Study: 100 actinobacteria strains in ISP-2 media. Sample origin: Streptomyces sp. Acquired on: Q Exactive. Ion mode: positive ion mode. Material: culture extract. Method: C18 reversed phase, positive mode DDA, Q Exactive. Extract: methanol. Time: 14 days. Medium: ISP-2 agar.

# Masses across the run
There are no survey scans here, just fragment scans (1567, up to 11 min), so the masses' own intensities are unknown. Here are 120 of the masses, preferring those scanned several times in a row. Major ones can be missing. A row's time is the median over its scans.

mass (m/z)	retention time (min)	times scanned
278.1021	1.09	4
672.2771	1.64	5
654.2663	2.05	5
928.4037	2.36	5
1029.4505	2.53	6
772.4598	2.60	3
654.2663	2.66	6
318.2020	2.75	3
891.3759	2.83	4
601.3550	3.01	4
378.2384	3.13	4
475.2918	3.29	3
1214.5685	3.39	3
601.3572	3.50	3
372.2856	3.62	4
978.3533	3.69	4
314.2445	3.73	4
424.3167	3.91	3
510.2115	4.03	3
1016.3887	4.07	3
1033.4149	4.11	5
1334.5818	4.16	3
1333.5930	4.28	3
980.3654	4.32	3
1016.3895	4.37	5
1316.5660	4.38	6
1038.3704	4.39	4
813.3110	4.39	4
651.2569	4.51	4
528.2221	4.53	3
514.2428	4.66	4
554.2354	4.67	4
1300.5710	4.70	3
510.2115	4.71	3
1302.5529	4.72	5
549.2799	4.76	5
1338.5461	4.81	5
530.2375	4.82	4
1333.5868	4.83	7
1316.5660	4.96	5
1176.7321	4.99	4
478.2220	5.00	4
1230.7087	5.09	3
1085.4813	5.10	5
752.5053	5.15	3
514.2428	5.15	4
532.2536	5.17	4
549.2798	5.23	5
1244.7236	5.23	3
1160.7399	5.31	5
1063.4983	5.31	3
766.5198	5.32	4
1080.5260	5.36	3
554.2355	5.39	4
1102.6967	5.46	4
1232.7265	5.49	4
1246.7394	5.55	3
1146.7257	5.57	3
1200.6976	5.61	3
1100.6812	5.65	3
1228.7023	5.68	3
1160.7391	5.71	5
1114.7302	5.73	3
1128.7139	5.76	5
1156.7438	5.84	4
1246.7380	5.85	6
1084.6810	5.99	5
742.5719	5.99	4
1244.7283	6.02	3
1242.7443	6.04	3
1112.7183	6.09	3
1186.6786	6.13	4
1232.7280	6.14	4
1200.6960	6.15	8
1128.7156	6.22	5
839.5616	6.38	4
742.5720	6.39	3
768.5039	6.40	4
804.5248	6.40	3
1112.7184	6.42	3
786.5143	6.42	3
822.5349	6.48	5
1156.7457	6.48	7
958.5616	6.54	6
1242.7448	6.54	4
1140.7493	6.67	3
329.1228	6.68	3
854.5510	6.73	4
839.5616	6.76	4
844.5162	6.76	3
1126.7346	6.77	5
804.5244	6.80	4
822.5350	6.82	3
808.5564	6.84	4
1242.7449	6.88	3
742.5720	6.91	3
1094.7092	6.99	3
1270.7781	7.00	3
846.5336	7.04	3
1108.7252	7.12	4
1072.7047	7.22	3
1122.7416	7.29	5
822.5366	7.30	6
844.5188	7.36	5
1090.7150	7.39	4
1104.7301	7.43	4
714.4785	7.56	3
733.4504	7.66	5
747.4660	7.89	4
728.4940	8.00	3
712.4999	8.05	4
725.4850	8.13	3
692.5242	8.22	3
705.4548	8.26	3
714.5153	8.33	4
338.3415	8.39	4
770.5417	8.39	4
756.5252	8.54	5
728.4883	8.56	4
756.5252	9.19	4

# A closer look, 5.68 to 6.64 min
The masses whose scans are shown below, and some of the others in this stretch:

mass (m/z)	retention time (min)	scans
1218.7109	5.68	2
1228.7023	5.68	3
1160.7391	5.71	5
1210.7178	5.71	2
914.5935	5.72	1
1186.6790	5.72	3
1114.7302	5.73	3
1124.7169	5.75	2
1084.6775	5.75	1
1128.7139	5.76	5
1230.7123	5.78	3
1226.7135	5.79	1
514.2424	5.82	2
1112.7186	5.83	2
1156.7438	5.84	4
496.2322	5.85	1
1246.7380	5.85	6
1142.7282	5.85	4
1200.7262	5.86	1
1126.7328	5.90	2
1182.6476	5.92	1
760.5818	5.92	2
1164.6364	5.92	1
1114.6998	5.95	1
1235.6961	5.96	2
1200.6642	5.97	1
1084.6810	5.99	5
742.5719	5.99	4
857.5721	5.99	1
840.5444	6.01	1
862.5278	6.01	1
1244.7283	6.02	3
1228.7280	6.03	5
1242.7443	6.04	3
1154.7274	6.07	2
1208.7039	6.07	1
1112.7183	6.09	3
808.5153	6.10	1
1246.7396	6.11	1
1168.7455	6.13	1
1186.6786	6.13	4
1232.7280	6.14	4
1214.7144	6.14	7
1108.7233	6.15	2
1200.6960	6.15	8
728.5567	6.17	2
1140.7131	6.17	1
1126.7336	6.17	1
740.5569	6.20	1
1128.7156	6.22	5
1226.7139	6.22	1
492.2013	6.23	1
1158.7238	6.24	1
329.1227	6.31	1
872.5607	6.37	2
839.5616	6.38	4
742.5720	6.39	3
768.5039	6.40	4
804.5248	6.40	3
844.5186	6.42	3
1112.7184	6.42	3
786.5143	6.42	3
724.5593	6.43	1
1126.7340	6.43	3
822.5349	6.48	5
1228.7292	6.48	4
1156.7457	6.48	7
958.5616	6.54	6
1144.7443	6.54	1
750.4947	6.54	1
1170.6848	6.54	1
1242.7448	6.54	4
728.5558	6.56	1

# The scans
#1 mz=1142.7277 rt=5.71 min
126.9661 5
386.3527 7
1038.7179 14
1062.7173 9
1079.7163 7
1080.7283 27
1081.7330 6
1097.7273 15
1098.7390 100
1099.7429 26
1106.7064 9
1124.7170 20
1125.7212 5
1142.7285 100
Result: Tentatively Niphimycin, CNC(=N)NCCCC=CCCCC(C)CC(C)C1OC(=O)C(C)C(O)C=CC(C)C(O)CC(O)C(C)C(O)CCC(C)C(O)CC2(O)OC(CC(OC(=O)CC(=O)O)CC(O)CC(O)C(C)C(O)C=CC=CC1C)CC(O)C2O or a related isomer (C59H103N3O18, [M+H]+). (p = 0.52).
Ranked candidates for C59H103N3O18 [M+H]+:
Niphimycin, CNC(=N)NCCCC=CCCCC(C)CC(C)C1OC(=O)C(C)C(O)C=CC(C)C(O)CC(O)C(C)C(O)CCC(C)C(O)CC2(O)OC(CC(OC(=O)CC(=O)O)CC(O)CC(O)C(C)C(O)C=CC=CC1C)CC(O)C2O (25%)
Scopafungin, CC(CCCC=CCCCN(C)C(=N)N)CC(C)C1OC(=O)C(C)C(O)C=CC(C)C(O)C(C)C(O)C(C)C(O)CCCC(O)CC2(O)OC(CC(OC(=O)CC(=O)O)CC(O)CC(O)C(C)C(O)C=CC=CC1C)CC(O)C2O (21%)
niphimycin C, CN=C(N)NCCCC=CCCCC(C)CC(C)C1OC(=O)C(C)C(O)C=CC(C)C(O)CC(O)C(C)C(O)CCC(C)C(O)CC2(O)OC(CC(O)CC(OC(=O)CC(=O)O)CC(O)C(C)C(O)C=CC=CC1C)CC(O)C2O (11%)
none of these (43%)
Peak formulas, by exact mass:
386.3527 C25H44N3+
1038.7179 C56H100N3O14+ loss of C3H4O4
1062.7173 C58H100N3O14+ loss of CH4O4
1080.7283 C58H102N3O15+ loss of CH2O3
1098.7390 C58H104N3O16+ loss of CO2
1106.7064 C59H100N3O16+ loss of 2 H2O
1124.7170 C59H102N3O17+ loss of H2O
1142.7285 C59H104N3O18+ (precursor)

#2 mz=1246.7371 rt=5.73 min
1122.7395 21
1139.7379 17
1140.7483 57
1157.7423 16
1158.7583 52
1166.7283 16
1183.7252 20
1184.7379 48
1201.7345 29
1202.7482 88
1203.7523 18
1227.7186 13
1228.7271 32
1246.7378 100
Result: Precursor loses H2O to 1228.7271, CO2 to 1202.7482. Formula: undetermined. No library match.

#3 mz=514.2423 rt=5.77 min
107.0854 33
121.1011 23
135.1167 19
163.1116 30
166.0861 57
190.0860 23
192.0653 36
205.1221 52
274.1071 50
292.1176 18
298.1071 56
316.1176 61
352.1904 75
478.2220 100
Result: C28H36NO8+; most likely C28H35NO8 as [M+H]+. No structure assigned. (p = 0.94).
Ranked candidates for C28H35NO8 [M+H]+:
CCC1C=CC(O)C(C)OC(=O)C(C)=CCC(=O)Nc2cc(O)cc3c2OC2(CC1)CC(=O)C(C)C3O2 (10%)
CCC1C=CC(C(C)O)OC(=O)C(C)=CCC(=O)Nc2cc(O)cc3c2OC2(CC1)CC(=O)C(C)C3O2 (4%)
none of these (86%)
Peak formulas, by exact mass:
107.0854 C8H11+
121.1011 C9H13+
135.1167 C10H15+
163.1116 C11H15O+
166.0861 C9H12NO2+
190.0860 C11H12NO2+
192.0653 C10H10NO3+
205.1221 C13H17O2+
274.1071 C15H16NO4+
292.1176 C15H18NO5+
298.1071 C17H16NO4+
316.1176 C17H18NO5+ loss of C11H18O3
352.1904 C22H26NO3+ loss of C6H10O5
478.2220 C28H32NO6+ loss of 2 H2O

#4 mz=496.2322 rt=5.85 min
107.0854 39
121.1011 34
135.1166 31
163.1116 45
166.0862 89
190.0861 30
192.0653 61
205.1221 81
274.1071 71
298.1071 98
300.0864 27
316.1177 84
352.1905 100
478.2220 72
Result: Composition C28H34NO7+; not identified further. (p = 0.98).
Peak formulas, by exact mass:
107.0854 C8H11+
121.1011 C9H13+
135.1166 C10H15+
163.1116 C11H15O+
166.0862 C9H12NO2+
190.0861 C11H12NO2+
192.0653 C10H10NO3+
205.1221 C13H17O2+
274.1071 C15H16NO4+
298.1071 C17H16NO4+ loss of C11H18O3
300.0864 C16H14NO5+ loss of C12H20O2
316.1177 C17H18NO5+ loss of C11H16O2
352.1905 C22H26NO3+ loss of C6H8O4
478.2220 C28H32NO6+ loss of H2O

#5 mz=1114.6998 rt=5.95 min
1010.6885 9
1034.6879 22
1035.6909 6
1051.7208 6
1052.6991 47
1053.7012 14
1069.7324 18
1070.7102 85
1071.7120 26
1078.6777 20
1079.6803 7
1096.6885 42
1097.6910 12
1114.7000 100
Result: Precursor loses H2O to 1096.6885, 2 H2O to 1078.6777, CO2 to 1070.7102. Formula: undetermined. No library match.

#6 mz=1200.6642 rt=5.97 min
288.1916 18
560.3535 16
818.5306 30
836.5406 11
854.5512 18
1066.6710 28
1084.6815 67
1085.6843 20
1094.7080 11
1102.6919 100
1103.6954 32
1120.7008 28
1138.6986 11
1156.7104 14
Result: Precursor loses HPO3 to 1120.7008. Formula: undetermined. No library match.

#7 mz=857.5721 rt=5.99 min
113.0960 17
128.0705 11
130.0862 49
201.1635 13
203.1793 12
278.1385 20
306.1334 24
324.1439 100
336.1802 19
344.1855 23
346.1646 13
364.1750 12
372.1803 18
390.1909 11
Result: Small ions: 130.0862 C6H12NO2+, 128.0705 C6H10NO2+, 113.0960 C7H13O+. Formula: undetermined. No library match.

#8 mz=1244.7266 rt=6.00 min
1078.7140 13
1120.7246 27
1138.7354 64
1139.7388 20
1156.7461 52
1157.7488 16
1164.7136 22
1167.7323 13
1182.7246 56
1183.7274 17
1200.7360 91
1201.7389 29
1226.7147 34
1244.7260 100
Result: Precursor loses H2O to 1226.7147, CO2 to 1200.7360. Formula: undetermined. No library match.

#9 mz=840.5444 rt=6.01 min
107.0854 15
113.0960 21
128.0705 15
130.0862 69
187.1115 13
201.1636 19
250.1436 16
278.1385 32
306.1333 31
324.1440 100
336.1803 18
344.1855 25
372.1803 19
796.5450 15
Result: Small ions: 130.0862 C6H12NO2+, 128.0705 C6H10NO2+, 113.0960 C7H13O+, 107.0854 C8H11+. Formula: undetermined. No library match.

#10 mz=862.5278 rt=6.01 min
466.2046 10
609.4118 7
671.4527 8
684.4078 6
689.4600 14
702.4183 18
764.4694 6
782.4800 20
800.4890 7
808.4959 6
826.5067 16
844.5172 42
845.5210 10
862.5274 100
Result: Precursor loses H2O to 844.5172, 2 H2O to 826.5067, 3 H2O to 808.4959. Formula: undetermined. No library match.

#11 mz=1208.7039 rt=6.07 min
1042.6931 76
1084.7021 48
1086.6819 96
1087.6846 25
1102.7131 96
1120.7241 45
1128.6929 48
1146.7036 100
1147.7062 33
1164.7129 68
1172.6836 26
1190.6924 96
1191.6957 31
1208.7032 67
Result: Precursor loses H2O to 1190.6924, 2 H2O to 1172.6836, CO2 to 1164.7129. Formula: undetermined. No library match.

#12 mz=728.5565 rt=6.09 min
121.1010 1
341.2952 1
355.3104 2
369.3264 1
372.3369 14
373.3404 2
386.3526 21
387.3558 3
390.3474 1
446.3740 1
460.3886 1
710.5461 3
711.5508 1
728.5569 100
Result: Precursor loses H2O to 710.5461. Small ions: 121.1010 C9H13+. Formula: undetermined. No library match.

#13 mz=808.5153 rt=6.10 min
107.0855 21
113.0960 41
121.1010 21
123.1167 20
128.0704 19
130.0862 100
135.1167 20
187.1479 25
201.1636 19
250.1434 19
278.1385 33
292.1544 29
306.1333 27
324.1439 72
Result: Small ions: 135.1167 C10H15+, 130.0862 C6H12NO2+, 128.0704 C6H10NO2+, 123.1167 C9H15+, 121.1010 C9H13+, 113.0960 C7H13O+, 107.0855 C8H11+. Formula: undetermined. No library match.

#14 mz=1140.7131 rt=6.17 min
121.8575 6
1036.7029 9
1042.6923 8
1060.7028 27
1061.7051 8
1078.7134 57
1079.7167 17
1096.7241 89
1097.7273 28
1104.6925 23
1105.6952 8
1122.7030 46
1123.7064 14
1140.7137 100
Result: Precursor loses H2O to 1122.7030, 2 H2O to 1104.6925, CO2 to 1096.7241. Formula: undetermined. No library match.

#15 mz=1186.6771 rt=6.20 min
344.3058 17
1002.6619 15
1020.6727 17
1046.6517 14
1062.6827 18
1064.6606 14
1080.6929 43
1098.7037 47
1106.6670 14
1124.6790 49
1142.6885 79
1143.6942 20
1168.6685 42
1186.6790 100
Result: Precursor loses H2O to 1168.6685, CO2 to 1142.6885. Formula: undetermined. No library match.

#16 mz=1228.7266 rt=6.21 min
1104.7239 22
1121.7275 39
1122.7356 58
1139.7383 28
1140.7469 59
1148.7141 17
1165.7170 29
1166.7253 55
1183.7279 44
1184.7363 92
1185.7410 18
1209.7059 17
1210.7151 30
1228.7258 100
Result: Tentative composition C62H106N3O21+.

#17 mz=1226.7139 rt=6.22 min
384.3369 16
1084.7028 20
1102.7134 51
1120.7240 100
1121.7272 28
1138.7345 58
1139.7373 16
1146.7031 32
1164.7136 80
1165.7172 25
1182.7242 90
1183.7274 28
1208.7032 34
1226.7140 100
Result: Precursor loses H2O to 1208.7032, CO2 to 1182.7242. Formula: undetermined. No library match.

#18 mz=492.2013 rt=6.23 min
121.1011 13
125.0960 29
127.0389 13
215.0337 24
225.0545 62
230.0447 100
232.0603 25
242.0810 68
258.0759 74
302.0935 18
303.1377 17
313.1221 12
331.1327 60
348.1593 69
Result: Tentative composition C28H30NO7+. (p = 0.60).
Peak formulas, by exact mass:
121.1011 C9H13+
125.0960 C8H13O+
127.0389 C6H7O3+
215.0337 C12H7O4+
225.0545 C14H9O3+
230.0447 C12H8NO4+
232.0603 C12H10NO4+
242.0810 C14H12NO3+
258.0759 C14H12NO4+
302.0935 C20H14O3+•
303.1377 C21H19O2+ loss of C7H11NO5
313.1221 C22H17O2+ loss of C6H13NO5
331.1327 C22H19O3+ loss of C6H11NO4
348.1593 C22H22NO3+ loss of C6H8O4

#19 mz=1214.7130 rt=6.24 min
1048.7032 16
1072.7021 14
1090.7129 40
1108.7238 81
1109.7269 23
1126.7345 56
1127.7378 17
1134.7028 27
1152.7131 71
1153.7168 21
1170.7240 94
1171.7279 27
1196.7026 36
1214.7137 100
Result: Tentatively Malonylniphimycin, CNC(=N)NCCCC=CCCCC(C)CC(C)C1OC(=O)C(C)C(O)C=CC(C)C(O)CC(O)C(C)C(O)CCC(C)C(O)CC2(O)OC(CC(OC(=O)CC(=O)O)CC(O)CC(O)CC(O)C=CC=CC1C)CC(OC(=O)CC(=O)O)C2O or a related isomer (C61H103N3O21, [M+H]+). (p = 0.52). Likely class: Carboxylic acids and derivatives.
Ranked candidates for C61H103N3O21 [M+H]+:
Malonylniphimycin, CNC(=N)NCCCC=CCCCC(C)CC(C)C1OC(=O)C(C)C(O)C=CC(C)C(O)CC(O)C(C)C(O)CCC(C)C(O)CC2(O)OC(CC(OC(=O)CC(=O)O)CC(O)CC(O)CC(O)C=CC=CC1C)CC(OC(=O)CC(=O)O)C2O (18%)
none of these (82%)
Peak formulas, by exact mass:
1048.7032 C57H98N3O14+ loss of C4H6O7
1072.7021 C59H98N3O14+ loss of C2H6O7
1090.7129 C59H100N3O15+ loss of C2H4O6
1108.7238 C59H102N3O16+ loss of C2H2O5
1126.7345 C59H104N3O17+ loss of C2O4
1134.7028 C60H100N3O17+ loss of CH4O4
1152.7131 C60H102N3O18+ loss of CH2O3
1170.7240 C60H104N3O19+ loss of CO2
1196.7026 C61H102N3O20+ loss of H2O
1214.7137 C61H104N3O21+ (precursor)

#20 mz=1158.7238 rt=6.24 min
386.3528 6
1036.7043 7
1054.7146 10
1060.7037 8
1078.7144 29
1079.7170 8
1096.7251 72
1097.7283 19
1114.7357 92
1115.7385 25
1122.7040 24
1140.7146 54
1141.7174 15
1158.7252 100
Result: Precursor loses H2O to 1140.7146, 2 H2O to 1122.7040, CO2 to 1114.7357. Formula: undetermined. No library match.

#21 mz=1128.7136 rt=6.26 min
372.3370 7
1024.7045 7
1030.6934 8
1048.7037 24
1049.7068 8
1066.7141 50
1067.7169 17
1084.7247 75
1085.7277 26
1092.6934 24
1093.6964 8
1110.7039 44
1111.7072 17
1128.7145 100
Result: C58H102N3O18+; most likely C58H101N3O18 as [M+H]+. No structure assigned. (p = 0.85).
Peak formulas, by exact mass:
372.3370 C24H42N3+
1024.7045 C55H98N3O14+ loss of C3H4O4
1030.6934 C57H96N3O13+
1048.7037 C57H98N3O14+ loss of CH4O4
1066.7141 C57H100N3O15+ loss of CH2O3
1084.7247 C57H102N3O16+ loss of CO2
1092.6934 C58H98N3O16+ loss of 2 H2O
1110.7039 C58H100N3O17+ loss of H2O
1128.7145 C58H102N3O18+ (precursor)

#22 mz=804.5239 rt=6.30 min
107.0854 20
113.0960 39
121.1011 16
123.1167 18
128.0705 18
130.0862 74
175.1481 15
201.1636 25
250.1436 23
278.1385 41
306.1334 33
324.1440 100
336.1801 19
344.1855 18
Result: Tentative composition C45H74NO11+. (p = 0.59).
Peak formulas, by exact mass:
107.0854 C8H11+
113.0960 C7H13O+
121.1011 C9H13+
123.1167 C9H15+
128.0705 C6H10NO2+
130.0862 C6H12NO2+
175.1481 C13H19+
201.1636 C15H21+
250.1436 C14H20NO3+
278.1385 C15H20NO4+
306.1334 C16H20NO5+
324.1440 C16H22NO6+
336.1801 C18H26NO5+
344.1855 C20H26NO4+

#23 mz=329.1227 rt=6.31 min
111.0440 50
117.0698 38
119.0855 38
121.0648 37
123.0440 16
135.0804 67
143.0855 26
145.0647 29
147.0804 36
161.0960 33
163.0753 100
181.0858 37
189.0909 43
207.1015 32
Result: C15H21O8+; most likely C15H20O8 as [M+H]+. No structure assigned. (p = 0.89).
Peak formulas, by exact mass:
111.0440 C6H7O2+
117.0698 C9H9+
119.0855 C9H11+
121.0648 C8H9O+
123.0440 C7H7O2+
135.0804 C9H11O+ loss of C6H10O7
143.0855 C11H11+ loss of C4H10O8
145.0647 C10H9O+ loss of C5H12O7
147.0804 C10H11O+ loss of C5H10O7
161.0960 C11H13O+ loss of C4H8O7
163.0753 C10H11O2+ loss of C5H10O6
181.0858 C10H13O3+ loss of C5H8O5
189.0909 C12H13O2+ loss of C3H8O6
207.1015 C12H15O3+ loss of C3H6O5

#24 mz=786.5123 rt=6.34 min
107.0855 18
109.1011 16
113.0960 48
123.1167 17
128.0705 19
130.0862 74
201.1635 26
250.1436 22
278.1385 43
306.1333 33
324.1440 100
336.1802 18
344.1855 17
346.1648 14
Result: Small ions: 130.0862 C6H12NO2+, 128.0705 C6H10NO2+, 123.1167 C9H15+, 113.0960 C7H13O+, 109.1011 C8H13+, 107.0855 C8H11+. Formula: undetermined. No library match.

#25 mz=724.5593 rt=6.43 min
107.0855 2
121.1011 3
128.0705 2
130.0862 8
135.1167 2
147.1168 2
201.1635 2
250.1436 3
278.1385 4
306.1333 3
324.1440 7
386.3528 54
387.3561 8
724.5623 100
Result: Small ions: 130.0862 C6H12NO2+, 121.1011 C9H13+. Formula: undetermined. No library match.

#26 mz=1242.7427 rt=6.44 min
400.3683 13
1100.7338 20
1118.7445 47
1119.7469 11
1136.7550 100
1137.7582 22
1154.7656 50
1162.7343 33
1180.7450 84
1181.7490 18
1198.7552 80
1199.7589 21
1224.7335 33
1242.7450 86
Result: Precursor loses H2O to 1224.7335, CO2 to 1198.7552. Formula: undetermined. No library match.

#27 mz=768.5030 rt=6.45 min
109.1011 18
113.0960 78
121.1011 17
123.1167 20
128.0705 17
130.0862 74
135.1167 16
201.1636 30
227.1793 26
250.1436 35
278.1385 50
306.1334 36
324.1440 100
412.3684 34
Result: Small ions: 135.1167 C10H15+, 130.0862 C6H12NO2+, 128.0705 C6H10NO2+, 123.1167 C9H15+, 121.1011 C9H13+, 113.0960 C7H13O+, 109.1011 C8H13+. Formula: undetermined. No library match.

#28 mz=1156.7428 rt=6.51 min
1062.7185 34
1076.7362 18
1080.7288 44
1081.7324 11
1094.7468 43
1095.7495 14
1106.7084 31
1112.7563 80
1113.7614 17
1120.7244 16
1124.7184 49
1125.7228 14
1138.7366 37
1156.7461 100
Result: Tentative composition C60H106N3O18+. (p = 0.65).
Peak formulas, by exact mass:
1062.7185 C58H100N3O14+ loss of C2H6O4
1076.7362 C59H102N3O14+ loss of CH4O4
1080.7288 C58H102N3O15+ loss of C2H4O3
1094.7468 C59H104N3O15+ loss of CH2O3
1106.7084 C59H100N3O16+
1112.7563 C59H106N3O16+ loss of CO2
1120.7244 C60H102N3O16+ loss of 2 H2O
1124.7184 C59H102N3O17+ loss of CH4O
1138.7366 C60H104N3O17+ loss of H2O
1156.7461 C60H106N3O18+ (precursor)

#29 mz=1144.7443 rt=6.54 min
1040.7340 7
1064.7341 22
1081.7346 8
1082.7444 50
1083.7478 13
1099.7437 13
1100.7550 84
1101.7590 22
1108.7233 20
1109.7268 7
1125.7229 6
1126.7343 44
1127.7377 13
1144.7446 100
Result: Precursor loses H2O to 1126.7343, 2 H2O to 1108.7233, CO2 to 1100.7550. Formula: undetermined. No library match.

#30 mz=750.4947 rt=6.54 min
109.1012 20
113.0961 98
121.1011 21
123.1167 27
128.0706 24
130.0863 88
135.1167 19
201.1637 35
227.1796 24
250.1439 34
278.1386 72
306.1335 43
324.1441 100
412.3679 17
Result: Tentative composition C45H68NO8+. (p = 0.65).
Peak formulas, by exact mass:
109.1012 C8H13+
113.0961 C7H13O+
121.1011 C9H13+
123.1167 C9H15+
128.0706 C6H10NO2+
130.0863 C6H12NO2+
135.1167 C10H15+
201.1637 C15H21+
227.1796 C17H23+
250.1439 C14H20NO3+
278.1386 C15H20NO4+
306.1335 C16H20NO5+
324.1441 C16H22NO6+

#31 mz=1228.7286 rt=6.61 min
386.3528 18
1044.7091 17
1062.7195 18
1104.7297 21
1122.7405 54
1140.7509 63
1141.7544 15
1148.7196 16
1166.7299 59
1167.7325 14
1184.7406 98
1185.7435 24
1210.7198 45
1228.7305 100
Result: C62H106N3O21+; most likely C62H105N3O21 as [M+H]+. No structure assigned. (p = 0.90).
Ranked candidates for C62H105N3O21 [M+H]+:
19-O-malonylniphimycin, CNC(=N)NCCCC=CCCCC(C)CC(C)C1OC(=O)C(C)C(O)C=CC(C)C(O)CC(O)C(C)C(O)CCC(C)C(O)CC2(O)OC(CC(OC(=O)CC(=O)O)CC(O)CC(O)C(C)C(O)C=CC=CC1C)CC(OC(=O)CC(=O)O)C2O (16%)
Niphimycin D, CN=C(N)NCCCC=CCCCC(C)CC(C)C1OC(=O)C(C)C(O)C=CC(C)C(O)CC(O)C(C)C(O)CCC(C)C(O)CC2(O)OC(CC(O)CC(OC(=O)CC(=O)O)CC(O)C(C)C(O)C=CC=CC1C)CC(OC(=O)CC(=O)O)C2O (9%)
Niphimycin E, CNC(=N)NCCCC=CCCCC(C)CC(C)C1OC(=O)C(C)C(O)C=CC(C)C(O)CC(O)C(C)C(O)CCC(C)C(OC(=O)CC(=O)O)CC2(O)OC(CC(OC(=O)CC(=O)O)CC(O)CC(O)C(C)C(O)C=CC=CC1C)CC(O)C2O (4%)
CNC(=N)NCCCC=CCCCC(C)CC(C)C1OC(=O)C(C)C(O)C=CC(C)C(O)CC(O)C(C)C(O)CCC(C)C(O)CC2(O)OC(CC(OC(=O)CC(=O)O)CC(O)CC(O)C(C)C(O)C=CC=CC1C)CC(O)C2OC(=O)CC(=O)O (3%)
none of these (68%)
Peak formulas, by exact mass:
386.3528 C25H44N3+
1044.7091 C58H98N3O13+ loss of C4H8O8
1062.7195 C58H100N3O14+ loss of C4H6O7
1104.7297 C60H102N3O15+ loss of C2H4O6
1122.7405 C60H104N3O16+ loss of C2H2O5
1140.7509 C60H106N3O17+ loss of C2O4
1148.7196 C61H102N3O17+ loss of CH4O4
1166.7299 C61H104N3O18+ loss of CH2O3
1184.7406 C61H106N3O19+ loss of CO2
1210.7198 C62H104N3O20+ loss of H2O
1228.7305 C62H106N3O21+ (precursor)

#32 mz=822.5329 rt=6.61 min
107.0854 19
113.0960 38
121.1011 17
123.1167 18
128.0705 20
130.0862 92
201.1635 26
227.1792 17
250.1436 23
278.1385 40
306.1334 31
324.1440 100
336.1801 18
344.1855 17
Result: Tentative composition C45H76NO12+. (p = 0.54).
Ranked candidates for C45H75NO12 [M+H]+:
Meridamycin, CCC1=CCC(C(C)=CC(C)C(C)O)OC(=O)C2CCCCN2C(=O)C(=O)C2(O)OC(CCC2C)CC(O)C(C)C(O)CC(O)CC(O)C(C)=CC(C)CC(C)C1O (16%)
none of these (84%)
Peak formulas, by exact mass:
107.0854 C8H11+
113.0960 C7H13O+
121.1011 C9H13+
123.1167 C9H15+
128.0705 C6H10NO2+
130.0862 C6H12NO2+
201.1635 C15H21+
227.1792 C17H23+
250.1436 C14H20NO3+
278.1385 C15H20NO4+
306.1334 C16H20NO5+
324.1440 C16H22NO6+
336.1801 C18H26NO5+
344.1855 C20H26NO4+

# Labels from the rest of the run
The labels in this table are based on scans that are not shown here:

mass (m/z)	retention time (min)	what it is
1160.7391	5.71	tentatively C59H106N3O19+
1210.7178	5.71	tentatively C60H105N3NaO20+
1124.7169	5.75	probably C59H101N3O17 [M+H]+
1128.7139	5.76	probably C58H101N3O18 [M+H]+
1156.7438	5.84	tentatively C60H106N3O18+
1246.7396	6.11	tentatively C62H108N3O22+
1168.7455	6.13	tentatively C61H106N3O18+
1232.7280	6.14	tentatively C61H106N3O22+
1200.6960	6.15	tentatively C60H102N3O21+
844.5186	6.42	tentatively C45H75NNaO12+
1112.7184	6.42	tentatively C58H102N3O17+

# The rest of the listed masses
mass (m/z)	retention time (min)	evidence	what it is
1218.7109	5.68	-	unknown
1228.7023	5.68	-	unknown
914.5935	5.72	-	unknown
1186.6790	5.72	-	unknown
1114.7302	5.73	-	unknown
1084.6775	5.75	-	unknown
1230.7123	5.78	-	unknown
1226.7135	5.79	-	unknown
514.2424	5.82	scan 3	probably C28H35NO8 [M+H]+
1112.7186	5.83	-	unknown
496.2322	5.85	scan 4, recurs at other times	C28H34NO7+ (perhaps background, or a peak's tail)
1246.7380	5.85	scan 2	unknown
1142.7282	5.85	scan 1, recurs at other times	tentatively Niphimycin or an isomer, C59H103N3O18 [M+H]+ (perhaps background, or a peak's tail)
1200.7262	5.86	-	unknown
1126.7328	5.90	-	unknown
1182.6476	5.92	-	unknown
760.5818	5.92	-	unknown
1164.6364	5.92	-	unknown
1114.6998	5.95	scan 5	unknown
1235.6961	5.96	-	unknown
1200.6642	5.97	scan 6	unknown
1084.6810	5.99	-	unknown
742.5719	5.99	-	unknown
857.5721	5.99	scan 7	unknown
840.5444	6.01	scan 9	unknown
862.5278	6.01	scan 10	unknown
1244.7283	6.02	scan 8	unknown
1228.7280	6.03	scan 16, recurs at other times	tentatively C62H106N3O21+ (perhaps background, or a peak's tail)
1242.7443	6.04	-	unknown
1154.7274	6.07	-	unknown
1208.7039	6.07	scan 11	unknown
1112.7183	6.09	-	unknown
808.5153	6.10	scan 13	unknown
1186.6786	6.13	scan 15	unknown
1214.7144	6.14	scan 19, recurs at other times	tentatively Malonylniphimycin or an isomer, C61H103N3O21 [M+H]+ (perhaps background, or a peak's tail)
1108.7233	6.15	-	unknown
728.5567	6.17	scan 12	unknown
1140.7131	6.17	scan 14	unknown
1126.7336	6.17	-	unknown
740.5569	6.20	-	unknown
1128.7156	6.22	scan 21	probably C58H101N3O18 [M+H]+
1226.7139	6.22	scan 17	unknown
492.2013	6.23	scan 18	tentatively C28H30NO7+
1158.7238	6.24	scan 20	unknown
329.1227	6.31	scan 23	probably C15H20O8 [M+H]+
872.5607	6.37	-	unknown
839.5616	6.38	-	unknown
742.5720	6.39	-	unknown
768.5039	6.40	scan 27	unknown
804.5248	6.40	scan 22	tentatively C45H74NO11+
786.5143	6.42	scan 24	unknown
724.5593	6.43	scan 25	unknown
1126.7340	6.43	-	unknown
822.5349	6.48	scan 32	tentatively C45H76NO12+
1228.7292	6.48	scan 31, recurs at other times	probably C62H105N3O21 [M+H]+ (perhaps background, or a peak's tail)
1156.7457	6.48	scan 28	tentatively C60H106N3O18+
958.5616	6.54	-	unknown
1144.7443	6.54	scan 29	unknown
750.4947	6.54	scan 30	tentatively C45H68NO8+
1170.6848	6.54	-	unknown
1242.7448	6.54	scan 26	unknown
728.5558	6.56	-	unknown